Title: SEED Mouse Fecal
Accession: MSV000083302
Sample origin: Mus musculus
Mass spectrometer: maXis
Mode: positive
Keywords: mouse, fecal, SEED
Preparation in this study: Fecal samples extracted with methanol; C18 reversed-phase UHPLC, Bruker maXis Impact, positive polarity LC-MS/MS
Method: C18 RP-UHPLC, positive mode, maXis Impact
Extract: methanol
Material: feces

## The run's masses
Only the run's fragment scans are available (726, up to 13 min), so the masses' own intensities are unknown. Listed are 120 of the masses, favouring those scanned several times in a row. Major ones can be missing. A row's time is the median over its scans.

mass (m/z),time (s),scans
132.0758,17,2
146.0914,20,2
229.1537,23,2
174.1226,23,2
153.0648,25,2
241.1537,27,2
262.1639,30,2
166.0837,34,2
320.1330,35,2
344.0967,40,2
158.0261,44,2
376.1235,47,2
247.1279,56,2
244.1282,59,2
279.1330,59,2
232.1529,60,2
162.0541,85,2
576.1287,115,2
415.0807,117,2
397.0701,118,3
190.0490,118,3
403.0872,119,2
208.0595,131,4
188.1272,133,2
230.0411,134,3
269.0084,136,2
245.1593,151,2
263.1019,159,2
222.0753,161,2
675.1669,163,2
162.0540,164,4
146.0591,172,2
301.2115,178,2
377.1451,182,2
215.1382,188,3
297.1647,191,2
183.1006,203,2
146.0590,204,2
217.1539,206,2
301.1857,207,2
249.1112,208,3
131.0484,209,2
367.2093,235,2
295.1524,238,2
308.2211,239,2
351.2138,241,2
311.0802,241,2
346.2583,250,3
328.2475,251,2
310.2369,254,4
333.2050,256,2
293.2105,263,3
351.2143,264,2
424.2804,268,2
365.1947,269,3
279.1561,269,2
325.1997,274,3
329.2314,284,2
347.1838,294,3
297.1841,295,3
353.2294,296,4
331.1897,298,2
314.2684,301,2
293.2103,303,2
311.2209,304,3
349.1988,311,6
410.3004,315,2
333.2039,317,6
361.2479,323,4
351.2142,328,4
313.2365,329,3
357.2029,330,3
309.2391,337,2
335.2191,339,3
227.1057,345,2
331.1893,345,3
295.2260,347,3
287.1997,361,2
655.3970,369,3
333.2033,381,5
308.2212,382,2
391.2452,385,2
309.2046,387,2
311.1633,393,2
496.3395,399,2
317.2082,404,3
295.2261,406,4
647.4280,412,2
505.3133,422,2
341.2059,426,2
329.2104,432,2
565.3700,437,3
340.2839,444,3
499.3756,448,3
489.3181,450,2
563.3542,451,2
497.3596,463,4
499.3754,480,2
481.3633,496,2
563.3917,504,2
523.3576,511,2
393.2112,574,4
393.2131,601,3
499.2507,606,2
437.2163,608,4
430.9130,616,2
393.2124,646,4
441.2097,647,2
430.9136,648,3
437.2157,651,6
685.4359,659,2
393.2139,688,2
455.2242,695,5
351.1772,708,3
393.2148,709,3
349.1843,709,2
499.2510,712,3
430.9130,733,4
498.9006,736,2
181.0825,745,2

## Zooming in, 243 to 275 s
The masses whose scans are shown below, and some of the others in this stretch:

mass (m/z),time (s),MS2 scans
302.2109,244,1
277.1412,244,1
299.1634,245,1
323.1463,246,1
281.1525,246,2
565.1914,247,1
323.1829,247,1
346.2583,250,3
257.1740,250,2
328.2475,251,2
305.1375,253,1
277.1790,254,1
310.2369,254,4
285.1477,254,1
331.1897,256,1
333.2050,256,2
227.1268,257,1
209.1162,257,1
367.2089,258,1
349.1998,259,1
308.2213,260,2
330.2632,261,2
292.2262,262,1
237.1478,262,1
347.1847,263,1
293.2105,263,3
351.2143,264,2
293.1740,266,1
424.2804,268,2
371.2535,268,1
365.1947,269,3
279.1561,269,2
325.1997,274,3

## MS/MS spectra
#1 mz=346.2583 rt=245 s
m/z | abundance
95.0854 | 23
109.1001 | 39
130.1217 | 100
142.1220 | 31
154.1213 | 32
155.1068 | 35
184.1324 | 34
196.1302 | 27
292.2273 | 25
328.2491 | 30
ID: Precursor loses 3 H2O to 292.2273. Best ion formula, uncertain: C18H36NO5+. This ion alone may not settle the call. Confidence 0.74.

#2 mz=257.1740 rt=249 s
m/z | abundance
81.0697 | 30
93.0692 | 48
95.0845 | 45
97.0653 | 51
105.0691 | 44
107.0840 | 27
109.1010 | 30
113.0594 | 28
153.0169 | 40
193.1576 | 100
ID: Precursor loses CH2O2 + H2O to 193.1576. Ion C14H25O4+, likely [M+H]+ of C14H24O4; structure open. Confidence 0.88.

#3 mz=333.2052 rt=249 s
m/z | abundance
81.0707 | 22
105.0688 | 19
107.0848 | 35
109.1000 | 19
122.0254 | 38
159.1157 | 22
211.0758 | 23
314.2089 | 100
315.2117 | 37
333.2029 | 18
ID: Composition C20H29O4+; not identified further. Confidence 0.98.

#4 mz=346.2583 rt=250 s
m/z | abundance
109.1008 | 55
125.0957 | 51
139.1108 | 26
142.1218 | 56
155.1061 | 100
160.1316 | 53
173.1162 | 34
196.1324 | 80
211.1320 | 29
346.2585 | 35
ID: Ion C18H36NO5+, likely [M+H]+ of C18H35NO5; structure open. Confidence 0.83.

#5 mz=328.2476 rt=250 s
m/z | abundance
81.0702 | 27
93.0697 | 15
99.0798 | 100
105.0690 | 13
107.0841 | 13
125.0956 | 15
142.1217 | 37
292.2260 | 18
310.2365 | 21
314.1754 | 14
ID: Comes out with scan 4, and together they fit one molecule, C18H35NO5, as [M+H]+ there and [M+H-H2O]+ here. That would make the ion C18H34NO4+.
Structure candidates for C18H33NO4 [M+H]+, most likely first:
- 9-nitrooctadecenoic acid, CCCCCCCCC=C(CCCCCCCC(=O)O)[N+](=O)[O-]: 0.15
- other: 0.85

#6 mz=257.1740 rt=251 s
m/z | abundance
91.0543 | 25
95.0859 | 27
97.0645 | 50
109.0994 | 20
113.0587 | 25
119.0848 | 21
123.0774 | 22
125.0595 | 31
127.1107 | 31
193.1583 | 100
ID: Ion C14H25O4+, likely [M+H]+ of C14H24O4; structure open. Confidence 0.90.

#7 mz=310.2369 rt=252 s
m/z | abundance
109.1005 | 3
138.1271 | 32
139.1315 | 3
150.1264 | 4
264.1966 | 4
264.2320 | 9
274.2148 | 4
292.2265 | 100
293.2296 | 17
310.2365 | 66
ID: Composition C18H32NO3+; not identified further. Confidence 0.99.

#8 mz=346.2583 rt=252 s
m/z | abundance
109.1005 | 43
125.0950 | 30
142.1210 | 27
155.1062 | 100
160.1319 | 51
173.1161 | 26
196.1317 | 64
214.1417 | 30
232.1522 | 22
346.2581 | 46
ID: Ion C18H36NO5+, likely [M+H]+ of C18H35NO5; structure open. Confidence 0.83.

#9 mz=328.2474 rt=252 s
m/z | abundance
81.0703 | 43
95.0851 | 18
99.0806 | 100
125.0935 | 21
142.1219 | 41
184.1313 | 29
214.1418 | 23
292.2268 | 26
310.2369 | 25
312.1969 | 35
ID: Elutes with scan 4, and the two masses fit one molecule, C18H35NO5, as [M+H]+ there and [M+H-H2O]+ here. The ion is then C18H34NO4+.

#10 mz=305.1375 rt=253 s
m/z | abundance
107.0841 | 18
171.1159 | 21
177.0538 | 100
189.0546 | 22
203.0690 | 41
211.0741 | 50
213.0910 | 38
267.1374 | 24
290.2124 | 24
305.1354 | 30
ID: Composition C17H21O5+; not identified further. Confidence 0.97.

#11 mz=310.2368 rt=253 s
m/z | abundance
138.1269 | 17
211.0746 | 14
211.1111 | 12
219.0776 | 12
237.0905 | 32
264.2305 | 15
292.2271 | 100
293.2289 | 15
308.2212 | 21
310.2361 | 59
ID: Composition C18H32NO3+; not identified further. Confidence 0.99.

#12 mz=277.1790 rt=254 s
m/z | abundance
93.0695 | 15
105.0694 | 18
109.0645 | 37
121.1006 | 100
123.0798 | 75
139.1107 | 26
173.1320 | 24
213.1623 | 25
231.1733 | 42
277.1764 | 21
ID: Ion C17H25O3+, likely [M+H]+ of C17H24O3; structure open. Confidence 0.96.
Structure candidates for C17H24O3 [M+H]+, most likely first:
- 13-Keto-8(14)-Podocarpen-18-oic acid, CC1(C(=O)O)CCCC2(C)C3CCC(=O)C=C3CCC12: 0.48
- CC1(C(=O)O)CCC2C(CCC3=CC(=O)CCC32C)C1: 0.04
- CC(C)=C1CC(C)(C(=O)O)C23CCCC12CC(=O)CC3: 0.03
- other: 0.45

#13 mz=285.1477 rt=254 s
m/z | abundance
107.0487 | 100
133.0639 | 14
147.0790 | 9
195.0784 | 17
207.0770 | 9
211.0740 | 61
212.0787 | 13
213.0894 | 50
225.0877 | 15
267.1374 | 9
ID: Composition C18H21O3+; not identified further. Confidence 0.94.

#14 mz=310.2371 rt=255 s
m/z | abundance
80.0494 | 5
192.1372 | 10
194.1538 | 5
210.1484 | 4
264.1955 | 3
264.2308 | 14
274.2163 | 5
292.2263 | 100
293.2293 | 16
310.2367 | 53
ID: Composition C18H32NO3+; not identified further. Confidence 1.00.

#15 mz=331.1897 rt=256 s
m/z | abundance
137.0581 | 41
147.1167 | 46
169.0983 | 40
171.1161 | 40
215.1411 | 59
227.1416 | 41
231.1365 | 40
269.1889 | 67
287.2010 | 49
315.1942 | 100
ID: Ion C20H27O4+, likely [M+H]+ of C20H26O4; structure open. Confidence 0.88.

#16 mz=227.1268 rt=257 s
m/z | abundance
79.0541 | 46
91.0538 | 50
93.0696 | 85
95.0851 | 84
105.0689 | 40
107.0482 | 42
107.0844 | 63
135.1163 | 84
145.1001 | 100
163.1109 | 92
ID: Level 3: related to the [M+H]+ ion of Dihydroactinidiolide, CC1(C)CCCC2(C)OC(=O)C=C12, with +CH2O2 (+46.0055 Da). So [M+H]+ of C12H18O4. The scaffold is a hypothesis.

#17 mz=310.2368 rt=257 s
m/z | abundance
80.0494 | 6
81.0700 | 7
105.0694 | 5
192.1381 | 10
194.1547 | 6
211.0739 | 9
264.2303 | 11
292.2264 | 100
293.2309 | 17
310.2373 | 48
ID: Composition C18H32NO3+; not identified further. Confidence 0.98.

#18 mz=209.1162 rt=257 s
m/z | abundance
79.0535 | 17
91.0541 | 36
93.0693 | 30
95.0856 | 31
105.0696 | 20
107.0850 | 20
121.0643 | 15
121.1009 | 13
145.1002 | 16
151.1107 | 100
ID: Appears at about the same time as scan 16, and the two masses fit one molecule, C12H18O4, as [M+H]+ there and [M+H-H2O]+ here. The ion is then C12H17O3+.

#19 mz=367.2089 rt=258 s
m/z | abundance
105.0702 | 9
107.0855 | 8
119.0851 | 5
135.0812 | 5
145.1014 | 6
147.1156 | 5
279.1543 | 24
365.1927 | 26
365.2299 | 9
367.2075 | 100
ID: Best ion formula, uncertain: C20H31O6+. This ion alone may not settle the call.

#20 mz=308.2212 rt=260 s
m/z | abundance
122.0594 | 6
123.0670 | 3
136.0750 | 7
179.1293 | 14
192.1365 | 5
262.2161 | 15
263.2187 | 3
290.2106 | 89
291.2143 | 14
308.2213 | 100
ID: Ion C18H30NO3+, likely [M+H]+ of C18H29NO3; structure open. Confidence 1.00. Class: Pyridines and derivatives.

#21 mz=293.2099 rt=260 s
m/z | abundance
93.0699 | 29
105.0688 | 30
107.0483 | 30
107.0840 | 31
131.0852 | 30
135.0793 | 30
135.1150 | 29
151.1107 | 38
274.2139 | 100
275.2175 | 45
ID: Low-mass fragments fit 131.0852 C10H11+, 105.0688 C8H9+, 93.0699 C7H9+. No formula scored well. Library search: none.

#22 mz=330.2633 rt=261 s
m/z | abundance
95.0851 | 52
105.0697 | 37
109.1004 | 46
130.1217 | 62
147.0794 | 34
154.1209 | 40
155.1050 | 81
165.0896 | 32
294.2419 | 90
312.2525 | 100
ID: Ion C18H36NO4+, likely [M+H]+ of C18H35NO4; structure open. Confidence 0.92.

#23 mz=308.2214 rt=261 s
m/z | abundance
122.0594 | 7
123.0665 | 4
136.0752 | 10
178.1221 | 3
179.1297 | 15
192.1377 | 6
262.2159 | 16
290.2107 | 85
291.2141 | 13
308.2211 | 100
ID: Ion C18H30NO3+, likely [M+H]+ of C18H29NO3; structure open. Confidence 1.00. Class: Pyridines and derivatives.

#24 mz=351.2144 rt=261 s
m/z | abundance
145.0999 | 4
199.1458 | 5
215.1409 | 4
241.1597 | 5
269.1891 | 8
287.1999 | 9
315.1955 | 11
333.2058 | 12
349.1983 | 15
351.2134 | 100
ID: Best ion formula, uncertain: C20H31O5+. A better scan would help confirm this. Confidence 0.76.

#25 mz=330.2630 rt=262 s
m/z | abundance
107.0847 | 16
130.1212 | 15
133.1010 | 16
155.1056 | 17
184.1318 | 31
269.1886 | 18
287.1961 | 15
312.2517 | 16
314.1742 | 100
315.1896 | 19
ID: Precursor loses H2O to 312.2517. Composition C18H36NO4+; not identified further.

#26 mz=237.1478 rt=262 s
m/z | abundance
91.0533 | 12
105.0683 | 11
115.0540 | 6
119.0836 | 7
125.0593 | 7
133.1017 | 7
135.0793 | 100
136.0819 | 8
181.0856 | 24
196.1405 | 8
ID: Precursor loses C4H8 to 181.0856. Ion C14H21O3+, likely [M+H]+ of C14H20O3; structure open. Confidence 0.74.

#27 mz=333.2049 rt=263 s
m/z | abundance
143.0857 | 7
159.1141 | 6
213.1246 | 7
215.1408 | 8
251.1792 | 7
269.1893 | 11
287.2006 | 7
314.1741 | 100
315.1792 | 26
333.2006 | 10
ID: Precursor loses CH2O2 + H2O to 269.1893. Ion C20H29O4+, likely [M+H]+ of C20H28O4; structure open. Some main peaks are unassigned, so the spectrum may be mixed.

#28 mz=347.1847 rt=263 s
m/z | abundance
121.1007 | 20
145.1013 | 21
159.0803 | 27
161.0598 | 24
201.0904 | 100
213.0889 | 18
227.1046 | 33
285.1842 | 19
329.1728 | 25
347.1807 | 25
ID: Composition C20H27O5+; not identified further. Confidence 0.99.

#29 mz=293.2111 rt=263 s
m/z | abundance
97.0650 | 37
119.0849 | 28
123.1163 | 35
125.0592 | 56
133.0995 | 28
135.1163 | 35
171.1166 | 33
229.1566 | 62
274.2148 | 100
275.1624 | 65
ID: Low-mass fragments fit 135.1163 C10H15+, 125.0592 C7H9O2+, 123.1163 C9H15+, 119.0849 C9H11+, 97.0650 C6H9O+. No formula scored well. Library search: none.

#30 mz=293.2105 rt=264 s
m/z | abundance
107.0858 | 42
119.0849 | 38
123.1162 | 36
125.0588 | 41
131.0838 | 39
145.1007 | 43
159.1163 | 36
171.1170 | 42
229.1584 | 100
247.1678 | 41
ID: Composition C18H29O3+; not identified further. Confidence 1.00.

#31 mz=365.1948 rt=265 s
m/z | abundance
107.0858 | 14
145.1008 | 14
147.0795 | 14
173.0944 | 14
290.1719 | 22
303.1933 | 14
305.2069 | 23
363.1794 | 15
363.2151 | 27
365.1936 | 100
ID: Ion C20H29O6+, likely [M+H]+ of C20H28O6; structure open. Confidence 0.83.

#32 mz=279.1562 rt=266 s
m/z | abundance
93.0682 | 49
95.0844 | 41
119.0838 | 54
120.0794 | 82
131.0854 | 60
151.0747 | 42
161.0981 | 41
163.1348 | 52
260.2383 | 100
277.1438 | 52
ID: Low-mass fragments fit 120.0794 C8H10N+, 95.0844 C7H11+. Often a marker: 120.0794 (phenylalanine immonium); isomers are possible. No formula scored well. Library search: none.

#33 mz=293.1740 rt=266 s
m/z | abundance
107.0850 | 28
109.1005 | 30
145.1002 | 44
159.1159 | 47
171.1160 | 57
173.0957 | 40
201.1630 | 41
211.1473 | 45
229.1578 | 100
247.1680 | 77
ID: Ion C17H25O4+, likely [M+H]+ of C17H24O4; structure open. Confidence 0.96.
Structure candidates for C17H24O4 [M+H]+, most likely first:
- Aquilarabietic acid K, CC1(C(=O)O)CCCC2(C)C3CCC(=O)CC3C(=O)CC12: 0.37
- CC1(C(=O)O)CCCC2(C)C3CCC(=O)C(O)=C3CCC12: 0.06
- CC1(C(=O)O)CCCC2(C)C1CCC13OC1C(=O)CCC23: 0.04
- other: 0.53

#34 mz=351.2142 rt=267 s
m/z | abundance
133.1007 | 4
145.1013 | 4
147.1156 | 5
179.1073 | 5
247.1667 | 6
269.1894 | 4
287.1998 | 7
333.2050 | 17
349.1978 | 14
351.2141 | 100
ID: Best ion formula, uncertain: C20H31O5+. Confidence 0.89.

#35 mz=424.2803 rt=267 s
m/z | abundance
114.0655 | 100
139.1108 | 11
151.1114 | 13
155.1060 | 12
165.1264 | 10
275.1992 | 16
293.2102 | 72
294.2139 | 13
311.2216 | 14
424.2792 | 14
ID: Low-mass fragments fit 155.1060 C9H15O2+, 151.1114 C10H15O+. Formula candidates: C22H38N3O5+, score 0.20. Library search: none.

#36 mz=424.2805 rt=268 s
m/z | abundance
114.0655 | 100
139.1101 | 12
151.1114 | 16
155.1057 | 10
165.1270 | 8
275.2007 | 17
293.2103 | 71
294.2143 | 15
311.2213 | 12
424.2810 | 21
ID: Low-mass fragments fit 165.1270 C11H17O+, 151.1114 C10H15O+, 114.0655 C4H8N3O+. Formula candidates: C22H38N3O5+, score 0.16. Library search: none.

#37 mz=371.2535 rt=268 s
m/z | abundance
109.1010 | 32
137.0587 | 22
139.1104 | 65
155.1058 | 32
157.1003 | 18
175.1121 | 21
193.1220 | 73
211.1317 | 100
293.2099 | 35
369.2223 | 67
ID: Low-mass fragments fit 157.1003 C12H13+, 109.1010 C8H13+. No formula scored well. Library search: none.

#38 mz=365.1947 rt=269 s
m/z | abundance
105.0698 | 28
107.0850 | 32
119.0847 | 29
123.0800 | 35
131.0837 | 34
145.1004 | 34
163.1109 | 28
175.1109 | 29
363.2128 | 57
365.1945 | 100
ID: Ion C20H29O6+, likely [M+H]+ of C20H28O6; structure open. Confidence 0.76.

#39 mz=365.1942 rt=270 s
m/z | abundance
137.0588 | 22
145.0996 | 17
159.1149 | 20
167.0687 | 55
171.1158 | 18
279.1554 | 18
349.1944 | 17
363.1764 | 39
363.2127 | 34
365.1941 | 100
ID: Composition C20H29O6+; not identified further.

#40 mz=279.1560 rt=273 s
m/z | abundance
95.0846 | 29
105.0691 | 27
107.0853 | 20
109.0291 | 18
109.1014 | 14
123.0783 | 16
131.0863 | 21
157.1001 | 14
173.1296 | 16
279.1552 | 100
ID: Best ion formula, uncertain: C14H24NaO4+. Confidence 0.56.

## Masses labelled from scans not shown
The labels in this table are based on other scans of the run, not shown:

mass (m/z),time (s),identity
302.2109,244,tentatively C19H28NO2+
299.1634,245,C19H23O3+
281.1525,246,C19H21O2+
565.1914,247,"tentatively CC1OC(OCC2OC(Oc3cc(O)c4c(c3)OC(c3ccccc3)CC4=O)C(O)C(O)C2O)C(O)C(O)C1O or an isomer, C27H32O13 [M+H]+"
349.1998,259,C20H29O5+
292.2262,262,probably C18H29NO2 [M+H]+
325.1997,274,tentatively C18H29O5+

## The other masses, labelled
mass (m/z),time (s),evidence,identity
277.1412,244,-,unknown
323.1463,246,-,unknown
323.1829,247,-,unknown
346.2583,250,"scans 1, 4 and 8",probably C18H35NO5 [M+H]+
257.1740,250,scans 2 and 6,probably C14H24O4 [M+H]+
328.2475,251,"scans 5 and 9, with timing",probably [M+H-H2O]+ of the molecule that gives 346.2583 (C18H35NO5)
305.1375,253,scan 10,C17H21O5+
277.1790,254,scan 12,probably C17H24O3 [M+H]+
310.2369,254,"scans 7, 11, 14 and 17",C18H32NO3+
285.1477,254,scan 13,C18H21O3+
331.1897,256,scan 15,probably C20H26O4 [M+H]+
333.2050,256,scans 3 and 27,probably C20H28O4 [M+H]+ (the spectrum may be mixed)
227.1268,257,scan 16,probably C12H18O4 [M+H]+
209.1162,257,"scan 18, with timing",probably [M+H-H2O]+ of the molecule that gives 227.1268 (C12H18O4)
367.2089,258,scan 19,tentatively C20H31O6+
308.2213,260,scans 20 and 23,probably C18H29NO3 [M+H]+
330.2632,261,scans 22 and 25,probably C18H35NO4 [M+H]+
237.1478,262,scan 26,probably C14H20O3 [M+H]+
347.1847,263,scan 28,C20H27O5+
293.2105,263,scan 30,C18H29O3+
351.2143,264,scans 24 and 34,tentatively C20H31O5+
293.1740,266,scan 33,probably C17H24O4 [M+H]+
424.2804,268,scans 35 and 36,unknown
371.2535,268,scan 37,unknown
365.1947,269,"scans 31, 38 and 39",probably C20H28O6 [M+H]+
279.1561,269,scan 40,tentatively C14H24NaO4+

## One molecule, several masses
- At 250 s, 2 masses probably come from one molecule, C18H35NO5: 346.2583 [M+H]+ and 328.2475 [M+H-H2O]+.
- At 257 s, 2 masses probably come from one molecule, C12H18O4: 227.1268 [M+H]+ and 209.1162 [M+H-H2O]+.